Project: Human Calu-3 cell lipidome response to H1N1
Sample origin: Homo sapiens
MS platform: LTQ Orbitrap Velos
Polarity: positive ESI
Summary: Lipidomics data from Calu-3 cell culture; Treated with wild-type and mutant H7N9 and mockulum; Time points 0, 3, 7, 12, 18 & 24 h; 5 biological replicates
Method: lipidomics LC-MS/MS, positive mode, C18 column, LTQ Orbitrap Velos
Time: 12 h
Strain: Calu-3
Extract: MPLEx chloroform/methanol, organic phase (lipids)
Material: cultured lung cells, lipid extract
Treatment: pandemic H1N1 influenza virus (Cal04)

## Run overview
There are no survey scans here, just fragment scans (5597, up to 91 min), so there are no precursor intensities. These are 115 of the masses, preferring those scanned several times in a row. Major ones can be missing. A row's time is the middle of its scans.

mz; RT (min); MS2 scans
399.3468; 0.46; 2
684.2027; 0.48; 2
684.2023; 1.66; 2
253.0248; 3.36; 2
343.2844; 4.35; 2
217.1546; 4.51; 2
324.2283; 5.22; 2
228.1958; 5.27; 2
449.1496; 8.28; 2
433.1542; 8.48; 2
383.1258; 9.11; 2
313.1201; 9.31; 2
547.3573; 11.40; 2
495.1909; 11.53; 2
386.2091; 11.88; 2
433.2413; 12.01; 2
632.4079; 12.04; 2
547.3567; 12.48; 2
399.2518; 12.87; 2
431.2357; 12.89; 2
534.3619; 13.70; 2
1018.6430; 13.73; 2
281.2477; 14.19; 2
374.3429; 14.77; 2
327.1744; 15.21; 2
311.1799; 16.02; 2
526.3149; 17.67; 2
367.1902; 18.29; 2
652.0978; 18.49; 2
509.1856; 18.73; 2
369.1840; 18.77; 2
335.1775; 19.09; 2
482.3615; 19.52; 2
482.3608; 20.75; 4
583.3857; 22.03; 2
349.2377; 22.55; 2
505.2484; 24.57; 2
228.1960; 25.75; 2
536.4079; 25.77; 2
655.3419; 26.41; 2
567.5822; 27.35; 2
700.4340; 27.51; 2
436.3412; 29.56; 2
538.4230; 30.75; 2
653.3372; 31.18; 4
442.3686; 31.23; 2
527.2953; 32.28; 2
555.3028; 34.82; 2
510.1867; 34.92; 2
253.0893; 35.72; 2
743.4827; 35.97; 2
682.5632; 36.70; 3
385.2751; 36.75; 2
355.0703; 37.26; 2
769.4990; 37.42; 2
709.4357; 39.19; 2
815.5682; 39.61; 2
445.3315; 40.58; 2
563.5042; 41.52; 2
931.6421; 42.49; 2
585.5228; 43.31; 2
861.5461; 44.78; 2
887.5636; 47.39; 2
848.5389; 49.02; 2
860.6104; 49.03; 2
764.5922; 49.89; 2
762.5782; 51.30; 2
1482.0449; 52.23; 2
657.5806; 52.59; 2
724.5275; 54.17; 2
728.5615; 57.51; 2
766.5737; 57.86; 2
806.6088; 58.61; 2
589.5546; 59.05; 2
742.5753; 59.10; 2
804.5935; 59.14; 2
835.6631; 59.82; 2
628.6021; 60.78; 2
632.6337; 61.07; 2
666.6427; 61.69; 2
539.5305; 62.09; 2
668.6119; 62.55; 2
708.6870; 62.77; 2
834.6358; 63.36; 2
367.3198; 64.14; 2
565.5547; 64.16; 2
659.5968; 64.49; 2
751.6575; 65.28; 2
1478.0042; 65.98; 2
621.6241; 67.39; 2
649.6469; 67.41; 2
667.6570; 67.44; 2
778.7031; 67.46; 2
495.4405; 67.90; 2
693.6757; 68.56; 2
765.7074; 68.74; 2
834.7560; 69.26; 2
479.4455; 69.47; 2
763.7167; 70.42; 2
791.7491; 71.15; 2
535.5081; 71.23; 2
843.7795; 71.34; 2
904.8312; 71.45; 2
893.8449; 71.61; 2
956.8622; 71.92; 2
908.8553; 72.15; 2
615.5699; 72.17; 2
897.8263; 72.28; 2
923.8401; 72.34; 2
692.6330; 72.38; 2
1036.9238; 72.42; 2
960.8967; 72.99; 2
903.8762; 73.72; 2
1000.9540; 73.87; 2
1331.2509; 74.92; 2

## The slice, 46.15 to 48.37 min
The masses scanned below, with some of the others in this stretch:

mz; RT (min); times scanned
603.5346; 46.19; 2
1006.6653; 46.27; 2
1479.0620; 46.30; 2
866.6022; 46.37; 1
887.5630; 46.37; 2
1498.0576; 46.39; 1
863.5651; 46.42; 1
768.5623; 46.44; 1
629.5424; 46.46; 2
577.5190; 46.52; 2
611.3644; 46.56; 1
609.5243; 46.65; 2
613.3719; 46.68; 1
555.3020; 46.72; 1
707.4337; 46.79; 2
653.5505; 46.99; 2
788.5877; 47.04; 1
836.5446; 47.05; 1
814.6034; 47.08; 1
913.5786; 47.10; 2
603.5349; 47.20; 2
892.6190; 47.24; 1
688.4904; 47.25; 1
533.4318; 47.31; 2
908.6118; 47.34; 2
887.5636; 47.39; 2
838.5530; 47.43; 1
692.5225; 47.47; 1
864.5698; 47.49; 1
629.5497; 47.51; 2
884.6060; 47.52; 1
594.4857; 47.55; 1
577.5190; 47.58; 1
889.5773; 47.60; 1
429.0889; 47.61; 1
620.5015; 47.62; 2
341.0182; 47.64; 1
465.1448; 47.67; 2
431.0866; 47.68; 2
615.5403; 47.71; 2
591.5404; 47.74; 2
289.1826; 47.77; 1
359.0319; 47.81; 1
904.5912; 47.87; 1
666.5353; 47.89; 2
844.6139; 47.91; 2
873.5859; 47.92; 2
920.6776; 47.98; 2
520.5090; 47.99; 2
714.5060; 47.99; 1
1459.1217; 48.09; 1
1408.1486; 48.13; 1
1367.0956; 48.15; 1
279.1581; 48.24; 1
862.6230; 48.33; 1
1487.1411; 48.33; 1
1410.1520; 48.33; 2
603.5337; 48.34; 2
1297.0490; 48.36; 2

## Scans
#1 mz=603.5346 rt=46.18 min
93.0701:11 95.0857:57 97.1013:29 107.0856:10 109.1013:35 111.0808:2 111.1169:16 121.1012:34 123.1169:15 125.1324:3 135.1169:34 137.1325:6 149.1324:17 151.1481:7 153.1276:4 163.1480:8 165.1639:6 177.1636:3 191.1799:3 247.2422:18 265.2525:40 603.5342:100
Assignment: Likely formula C39H72O5 ([M+H-H2O]+, ion C39H71O4+). (p = 0.96). Likely class: Glycerolipids.
Annotated peaks:
m/z 93.0701 C7H9+
m/z 95.0857 C7H11+
m/z 97.1013 C7H13+
m/z 107.0856 C8H11+
m/z 109.1013 C8H13+
m/z 111.0808 C7H11O+
m/z 111.1169 C8H15+
m/z 121.1012 C9H13+
m/z 123.1169 C9H15+
m/z 125.1324 C9H17+
m/z 135.1169 C10H15+
m/z 137.1325 C10H17+
m/z 149.1324 C11H17+
m/z 151.1481 C11H19+
m/z 153.1276 C10H17O+
m/z 163.1480 C12H19+
m/z 165.1639 C12H21+
m/z 177.1636 C13H21+
m/z 191.1799 C14H23+
m/z 247.2422 C18H31+
m/z 265.2525 C18H33O+
m/z 603.5342 C39H71O4+ precursor

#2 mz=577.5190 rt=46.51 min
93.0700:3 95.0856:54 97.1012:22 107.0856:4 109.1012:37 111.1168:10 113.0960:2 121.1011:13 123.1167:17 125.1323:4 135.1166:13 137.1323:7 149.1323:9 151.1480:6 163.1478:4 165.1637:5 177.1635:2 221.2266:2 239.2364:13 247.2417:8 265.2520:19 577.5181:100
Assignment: Ion formula C37H69O4+; adduct and structure open. (p = 1.00). Likely class: Glycerolipids.
Annotated peaks:
m/z 93.0700 C7H9+
m/z 95.0856 C7H11+
m/z 97.1012 C7H13+
m/z 107.0856 C8H11+
m/z 109.1012 C8H13+
m/z 111.1168 C8H15+
m/z 113.0960 C7H13O+
m/z 121.1011 C9H13+
m/z 123.1167 C9H15+
m/z 125.1323 C9H17+
m/z 135.1166 C10H15+
m/z 137.1323 C10H17+
m/z 149.1323 C11H17+
m/z 151.1480 C11H19+
m/z 163.1478 C12H19+
m/z 165.1637 C12H21+
m/z 177.1635 C13H21+
m/z 239.2364 C16H31O+
m/z 247.2417 C18H31+
m/z 265.2520 C18H33O+
m/z 577.5181 C37H69O4+ precursor

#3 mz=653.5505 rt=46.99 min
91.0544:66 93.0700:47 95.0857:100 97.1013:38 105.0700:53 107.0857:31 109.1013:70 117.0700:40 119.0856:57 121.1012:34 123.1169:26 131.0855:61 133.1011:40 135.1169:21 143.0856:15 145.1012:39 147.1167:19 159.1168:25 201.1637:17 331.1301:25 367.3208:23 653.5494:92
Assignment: Ion formula C43H73O4+; adduct and structure open. (p = 0.98). Likely class: Glycerolipids.
Annotated peaks:
m/z 91.0544 C7H7+
m/z 93.0700 C7H9+
m/z 95.0857 C7H11+
m/z 97.1013 C7H13+
m/z 105.0700 C8H9+
m/z 107.0857 C8H11+
m/z 109.1013 C8H13+
m/z 117.0700 C9H9+
m/z 119.0856 C9H11+
m/z 121.1012 C9H13+
m/z 123.1169 C9H15+
m/z 131.0855 C10H11+
m/z 133.1011 C10H13+
m/z 135.1169 C10H15+
m/z 143.0856 C11H11+
m/z 145.1012 C11H13+
m/z 147.1167 C11H15+
m/z 159.1168 C12H15+
m/z 201.1637 C15H21+
m/z 367.3208 C23H43O3+
m/z 653.5494 C43H73O4+ precursor

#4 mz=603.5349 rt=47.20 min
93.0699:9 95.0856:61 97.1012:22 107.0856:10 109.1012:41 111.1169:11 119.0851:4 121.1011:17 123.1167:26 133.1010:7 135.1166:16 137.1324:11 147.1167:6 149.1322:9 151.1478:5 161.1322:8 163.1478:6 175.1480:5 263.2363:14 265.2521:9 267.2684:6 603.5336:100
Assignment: Likely formula C39H72O5 ([M+H-H2O]+, ion C39H71O4+). (p = 0.92). Likely class: Glycerolipids.
Annotated peaks:
m/z 93.0699 C7H9+
m/z 95.0856 C7H11+
m/z 97.1012 C7H13+
m/z 107.0856 C8H11+
m/z 109.1012 C8H13+
m/z 111.1169 C8H15+
m/z 119.0851 C9H11+
m/z 121.1011 C9H13+
m/z 123.1167 C9H15+
m/z 133.1010 C10H13+
m/z 135.1166 C10H15+
m/z 137.1324 C10H17+
m/z 147.1167 C11H15+
m/z 149.1322 C11H17+
m/z 151.1478 C11H19+
m/z 161.1322 C12H17+
m/z 163.1478 C12H19+
m/z 175.1480 C13H19+
m/z 263.2363 C18H31O+
m/z 265.2521 C18H33O+
m/z 267.2684 C18H35O+
m/z 603.5336 C39H71O4+ precursor

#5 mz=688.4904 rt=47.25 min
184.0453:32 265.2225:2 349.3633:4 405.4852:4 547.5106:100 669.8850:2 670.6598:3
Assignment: Ion formula probably C37H71NO8P+. (p = 0.74).
Annotated peaks:
m/z 547.5106 C36H67O3+

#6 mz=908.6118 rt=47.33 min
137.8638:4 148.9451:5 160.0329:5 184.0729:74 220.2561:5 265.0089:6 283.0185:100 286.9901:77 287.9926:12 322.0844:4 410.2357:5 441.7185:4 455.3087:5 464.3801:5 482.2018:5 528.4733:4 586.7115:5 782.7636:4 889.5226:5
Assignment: phosphatidylcholine; PC 46:11; C54H86NO8P; [M+H]+.
Annotated peaks:
m/z 184.0729 C5H15NO4P+

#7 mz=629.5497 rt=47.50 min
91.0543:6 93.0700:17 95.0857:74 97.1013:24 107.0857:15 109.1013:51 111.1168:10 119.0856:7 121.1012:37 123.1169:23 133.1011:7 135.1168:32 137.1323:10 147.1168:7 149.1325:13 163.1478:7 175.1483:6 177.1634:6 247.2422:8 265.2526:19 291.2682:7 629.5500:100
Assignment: Ion formula probably C41H73O4+.
Annotated peaks:
m/z 91.0543 C7H7+
m/z 93.0700 C7H9+
m/z 95.0857 C7H11+
m/z 97.1013 C7H13+
m/z 107.0857 C8H11+
m/z 109.1013 C8H13+
m/z 111.1168 C8H15+
m/z 119.0856 C9H11+
m/z 121.1012 C9H13+
m/z 123.1169 C9H15+
m/z 133.1011 C10H13+
m/z 135.1168 C10H15+
m/z 137.1323 C10H17+
m/z 147.1168 C11H15+
m/z 149.1325 C11H17+
m/z 163.1478 C12H19+
m/z 175.1483 C13H19+
m/z 177.1634 C13H21+
m/z 247.2422 C18H31+
m/z 265.2526 C18H33O+
m/z 291.2682 C20H35O+
m/z 629.5500 C41H73O4+ precursor

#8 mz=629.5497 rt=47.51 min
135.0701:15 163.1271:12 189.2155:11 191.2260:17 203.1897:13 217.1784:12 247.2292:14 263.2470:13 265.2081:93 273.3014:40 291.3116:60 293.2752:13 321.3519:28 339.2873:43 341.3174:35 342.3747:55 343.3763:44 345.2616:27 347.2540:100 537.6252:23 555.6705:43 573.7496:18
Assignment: Ion formula C41H73O4+; adduct and structure open. This scan alone may not settle the call.

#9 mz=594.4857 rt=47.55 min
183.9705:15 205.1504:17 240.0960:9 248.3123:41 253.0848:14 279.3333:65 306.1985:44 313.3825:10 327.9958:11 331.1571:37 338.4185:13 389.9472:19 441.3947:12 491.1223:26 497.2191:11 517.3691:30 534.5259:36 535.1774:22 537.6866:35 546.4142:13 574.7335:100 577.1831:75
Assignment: Ion formula C32H69NO6P+; adduct and structure open. This scan alone may not settle the call.

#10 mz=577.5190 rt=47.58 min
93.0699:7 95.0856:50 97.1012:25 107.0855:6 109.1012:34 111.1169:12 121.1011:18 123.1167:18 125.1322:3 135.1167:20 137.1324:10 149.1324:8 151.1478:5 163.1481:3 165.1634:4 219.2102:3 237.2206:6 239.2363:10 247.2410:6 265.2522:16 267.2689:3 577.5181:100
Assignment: Ion formula C37H69O4+; adduct and structure open. (p = 1.00). Likely class: Glycerolipids.
Annotated peaks:
m/z 93.0699 C7H9+
m/z 95.0856 C7H11+
m/z 97.1012 C7H13+
m/z 107.0855 C8H11+
m/z 109.1012 C8H13+
m/z 111.1169 C8H15+
m/z 121.1011 C9H13+
m/z 123.1167 C9H15+
m/z 125.1322 C9H17+
m/z 135.1167 C10H15+
m/z 137.1324 C10H17+
m/z 149.1324 C11H17+
m/z 151.1478 C11H19+
m/z 163.1481 C12H19+
m/z 165.1634 C12H21+
m/z 219.2102 C16H27+
m/z 237.2206 C16H29O+
m/z 239.2363 C16H31O+
m/z 247.2410 C18H31+
m/z 265.2522 C18H33O+
m/z 267.2689 C18H35O+
m/z 577.5181 C37H69O4+ precursor

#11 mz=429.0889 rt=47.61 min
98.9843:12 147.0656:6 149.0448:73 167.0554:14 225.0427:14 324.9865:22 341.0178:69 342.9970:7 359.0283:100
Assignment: Reads as siloxane background ion. (p = 0.95)

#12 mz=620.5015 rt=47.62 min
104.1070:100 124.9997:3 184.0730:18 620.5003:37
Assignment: Lipid LPC O-26:1 (C34H70NO6P, [M+H]+); chains and positions are not fixed. (p = 0.96).
Annotated peaks:
m/z 104.1070 C5H14NO+
m/z 184.0730 C5H15NO4P+
m/z 620.5003 C34H71NO6P+ precursor

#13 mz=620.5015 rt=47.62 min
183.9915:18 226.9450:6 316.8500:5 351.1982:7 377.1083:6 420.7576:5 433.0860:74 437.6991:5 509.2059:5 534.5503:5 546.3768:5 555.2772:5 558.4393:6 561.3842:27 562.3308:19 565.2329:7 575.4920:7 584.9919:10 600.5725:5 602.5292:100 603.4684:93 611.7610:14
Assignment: Ion formula C34H71NO6P+; adduct and structure open. This scan alone may not settle the call.

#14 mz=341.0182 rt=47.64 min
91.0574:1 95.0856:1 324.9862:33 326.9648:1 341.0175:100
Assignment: Formula candidates: C14H14ClN2O2S2+, score 0.29. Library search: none.

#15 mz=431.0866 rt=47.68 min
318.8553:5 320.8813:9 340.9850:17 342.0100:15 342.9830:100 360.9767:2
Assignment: Reads as inorganic or metal-containing ion. This scan alone may not settle the call. (p = 0.75)

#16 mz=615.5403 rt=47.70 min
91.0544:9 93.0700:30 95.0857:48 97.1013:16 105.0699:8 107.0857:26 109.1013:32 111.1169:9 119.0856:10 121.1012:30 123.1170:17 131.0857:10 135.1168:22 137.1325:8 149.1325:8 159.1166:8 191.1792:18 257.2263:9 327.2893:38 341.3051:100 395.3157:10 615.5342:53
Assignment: Fragments with one fitting formula: 159.1166 C12H15+, 149.1325 C11H17+, 137.1325 C10H17+, 135.1168 C10H15+, 131.0857 C10H11+, 123.1170 C9H15+, 121.1012 C9H13+, 119.0856 C9H11+, 111.1169 C8H15+, 109.1013 C8H13+, 107.0857 C8H11+, 105.0699 C8H9+, 97.1013 C7H13+, 95.0857 C7H11+, 93.0700 C7H9+, 91.0544 C7H7+. Formula: undetermined. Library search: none.

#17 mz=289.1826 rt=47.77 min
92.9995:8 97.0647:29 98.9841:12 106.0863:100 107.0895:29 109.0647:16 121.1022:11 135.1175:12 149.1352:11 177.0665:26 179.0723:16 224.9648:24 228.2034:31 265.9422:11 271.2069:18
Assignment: Formula: undetermined. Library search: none.

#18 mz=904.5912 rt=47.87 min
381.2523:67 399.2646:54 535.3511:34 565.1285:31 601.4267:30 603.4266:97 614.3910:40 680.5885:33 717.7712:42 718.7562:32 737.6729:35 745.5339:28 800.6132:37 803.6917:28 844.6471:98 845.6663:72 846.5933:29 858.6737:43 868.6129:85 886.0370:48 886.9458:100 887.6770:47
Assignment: Ion formula probably C47H87NO13P+.

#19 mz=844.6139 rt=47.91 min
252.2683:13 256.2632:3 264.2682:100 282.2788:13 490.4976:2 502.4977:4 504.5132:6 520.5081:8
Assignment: Likely formula C46H87NO13 ([M+H-H2O]+, ion C46H86NO12+). (p = 0.98). Likely class: Sphingolipids.
Annotated peaks:
m/z 252.2683 C17H34N+
m/z 264.2682 C18H34N+
m/z 282.2788 C18H36NO+
m/z 504.5132 C34H66NO+
m/z 520.5081 C34H66NO2+

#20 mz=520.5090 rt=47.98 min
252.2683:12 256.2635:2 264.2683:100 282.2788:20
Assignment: Ion formula C34H66NO2+; adduct and structure open. (p = 1.00). Likely class: Sphingolipids.
Annotated peaks:
m/z 252.2683 C17H34N+
m/z 264.2683 C18H34N+
m/z 282.2788 C18H36NO+

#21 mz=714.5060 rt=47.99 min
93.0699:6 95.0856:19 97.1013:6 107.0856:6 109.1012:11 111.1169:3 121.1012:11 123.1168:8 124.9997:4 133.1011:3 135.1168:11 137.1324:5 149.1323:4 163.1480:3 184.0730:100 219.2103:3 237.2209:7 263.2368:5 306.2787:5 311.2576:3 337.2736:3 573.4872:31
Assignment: Ion formula C39H73NO8P+; adduct and structure open. (p = 0.98). Likely class: Glycerophospholipids.
Annotated peaks:
m/z 93.0699 C7H9+
m/z 95.0856 C7H11+
m/z 97.1013 C7H13+
m/z 107.0856 C8H11+
m/z 109.1012 C8H13+
m/z 121.1012 C9H13+
m/z 123.1168 C9H15+
m/z 124.9997 C2H6O4P+
m/z 135.1168 C10H15+
m/z 137.1324 C10H17+
m/z 149.1323 C11H17+
m/z 184.0730 C5H15NO4P+
m/z 237.2209 C16H29O+
m/z 263.2368 C18H31O+
m/z 306.2787 C20H36NO+
m/z 573.4872 C37H65O4+

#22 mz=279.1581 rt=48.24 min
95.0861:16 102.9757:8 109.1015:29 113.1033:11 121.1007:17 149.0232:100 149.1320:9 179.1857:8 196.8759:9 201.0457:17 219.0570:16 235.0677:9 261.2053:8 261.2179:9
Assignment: Likely formula C16H22O4 ([M+H]+, ion C16H23O4+). (p = 0.70).
Annotated peaks:
m/z 95.0861 C7H11+
m/z 109.1015 C8H13+
m/z 121.1007 C9H13+
m/z 149.0232 C8H5O3+
m/z 149.1320 C11H17+
Ranked candidates for C16H22O4 [M+H]+:
Dibutyl phthalate, CCCCOC(=O)c1ccccc1C(=O)OCCCC, p=13%
none of these, p=87%

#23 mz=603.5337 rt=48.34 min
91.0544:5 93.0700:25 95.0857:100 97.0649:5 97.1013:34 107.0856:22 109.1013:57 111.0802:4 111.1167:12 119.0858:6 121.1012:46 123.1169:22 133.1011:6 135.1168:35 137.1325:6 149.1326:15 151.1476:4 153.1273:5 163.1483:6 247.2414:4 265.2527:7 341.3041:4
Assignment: Likely formula C39H72O5 ([M+H-H2O]+, ion C39H71O4+). (p = 0.94). Likely class: Glycerolipids.
Annotated peaks:
m/z 91.0544 C7H7+
m/z 93.0700 C7H9+
m/z 95.0857 C7H11+
m/z 97.0649 C6H9O+
m/z 97.1013 C7H13+
m/z 107.0856 C8H11+
m/z 109.1013 C8H13+
m/z 111.0802 C7H11O+
m/z 111.1167 C8H15+
m/z 119.0858 C9H11+
m/z 121.1012 C9H13+
m/z 123.1169 C9H15+
m/z 133.1011 C10H13+
m/z 135.1168 C10H15+
m/z 137.1325 C10H17+
m/z 149.1326 C11H17+
m/z 153.1273 C10H17O+
m/z 163.1483 C12H19+
m/z 247.2414 C18H31+
m/z 265.2527 C18H33O+
m/z 341.3041 C21H41O3+

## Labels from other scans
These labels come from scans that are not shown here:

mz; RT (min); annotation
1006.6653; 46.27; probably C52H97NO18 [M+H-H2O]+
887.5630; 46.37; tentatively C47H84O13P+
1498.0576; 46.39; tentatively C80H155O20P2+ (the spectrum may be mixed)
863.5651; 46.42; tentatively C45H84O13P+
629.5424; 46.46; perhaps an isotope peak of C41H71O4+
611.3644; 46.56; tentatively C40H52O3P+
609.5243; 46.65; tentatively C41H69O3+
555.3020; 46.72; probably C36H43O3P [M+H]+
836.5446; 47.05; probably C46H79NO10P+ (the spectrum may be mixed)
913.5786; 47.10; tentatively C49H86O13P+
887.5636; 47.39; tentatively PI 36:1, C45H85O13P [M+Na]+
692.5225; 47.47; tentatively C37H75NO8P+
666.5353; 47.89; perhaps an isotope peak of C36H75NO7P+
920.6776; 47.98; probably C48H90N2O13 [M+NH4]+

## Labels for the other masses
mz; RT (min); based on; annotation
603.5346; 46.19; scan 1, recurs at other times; probably C39H72O5 [M+H-H2O]+ (perhaps background, or a peak's tail)
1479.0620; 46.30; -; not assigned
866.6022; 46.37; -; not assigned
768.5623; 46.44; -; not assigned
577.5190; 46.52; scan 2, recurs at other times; C37H69O4+ (perhaps background, or a peak's tail)
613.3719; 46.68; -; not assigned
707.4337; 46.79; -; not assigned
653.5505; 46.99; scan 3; C43H73O4+
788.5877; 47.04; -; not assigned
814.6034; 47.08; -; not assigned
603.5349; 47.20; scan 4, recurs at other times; probably C39H72O5 [M+H-H2O]+ (perhaps background, or a peak's tail)
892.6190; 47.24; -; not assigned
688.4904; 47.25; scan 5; tentatively C37H71NO8P+
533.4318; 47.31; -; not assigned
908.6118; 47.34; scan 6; PC 46:11, C54H86NO8P [M+H]+
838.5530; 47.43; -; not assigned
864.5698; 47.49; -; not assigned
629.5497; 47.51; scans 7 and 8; tentatively C41H73O4+
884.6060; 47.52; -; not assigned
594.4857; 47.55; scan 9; probably C32H69NO6P+
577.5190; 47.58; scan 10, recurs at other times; C37H69O4+ (perhaps background, or a peak's tail)
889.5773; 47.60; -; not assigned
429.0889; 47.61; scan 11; probably a siloxane background ion
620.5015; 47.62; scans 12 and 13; LPC O-26:1, C34H70NO6P [M+H]+
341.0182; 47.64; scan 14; not assigned
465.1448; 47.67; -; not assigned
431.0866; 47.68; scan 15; probably an inorganic or metal-containing ion
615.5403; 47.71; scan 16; not assigned
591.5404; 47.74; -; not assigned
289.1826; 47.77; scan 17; not assigned
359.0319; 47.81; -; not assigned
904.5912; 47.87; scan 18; tentatively C47H87NO13P+
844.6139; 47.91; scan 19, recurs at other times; probably C46H87NO13 [M+H-H2O]+ (perhaps background, or a peak's tail)
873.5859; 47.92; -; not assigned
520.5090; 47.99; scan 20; C34H66NO2+
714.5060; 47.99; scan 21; C39H73NO8P+
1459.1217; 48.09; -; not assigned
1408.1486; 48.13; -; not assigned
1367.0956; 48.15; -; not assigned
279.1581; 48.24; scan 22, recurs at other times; probably C16H22O4 [M+H]+ (perhaps background, or a peak's tail)
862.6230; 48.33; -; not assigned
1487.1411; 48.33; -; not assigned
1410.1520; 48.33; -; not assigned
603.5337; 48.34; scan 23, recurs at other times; probably C39H72O5 [M+H-H2O]+ (perhaps background, or a peak's tail)
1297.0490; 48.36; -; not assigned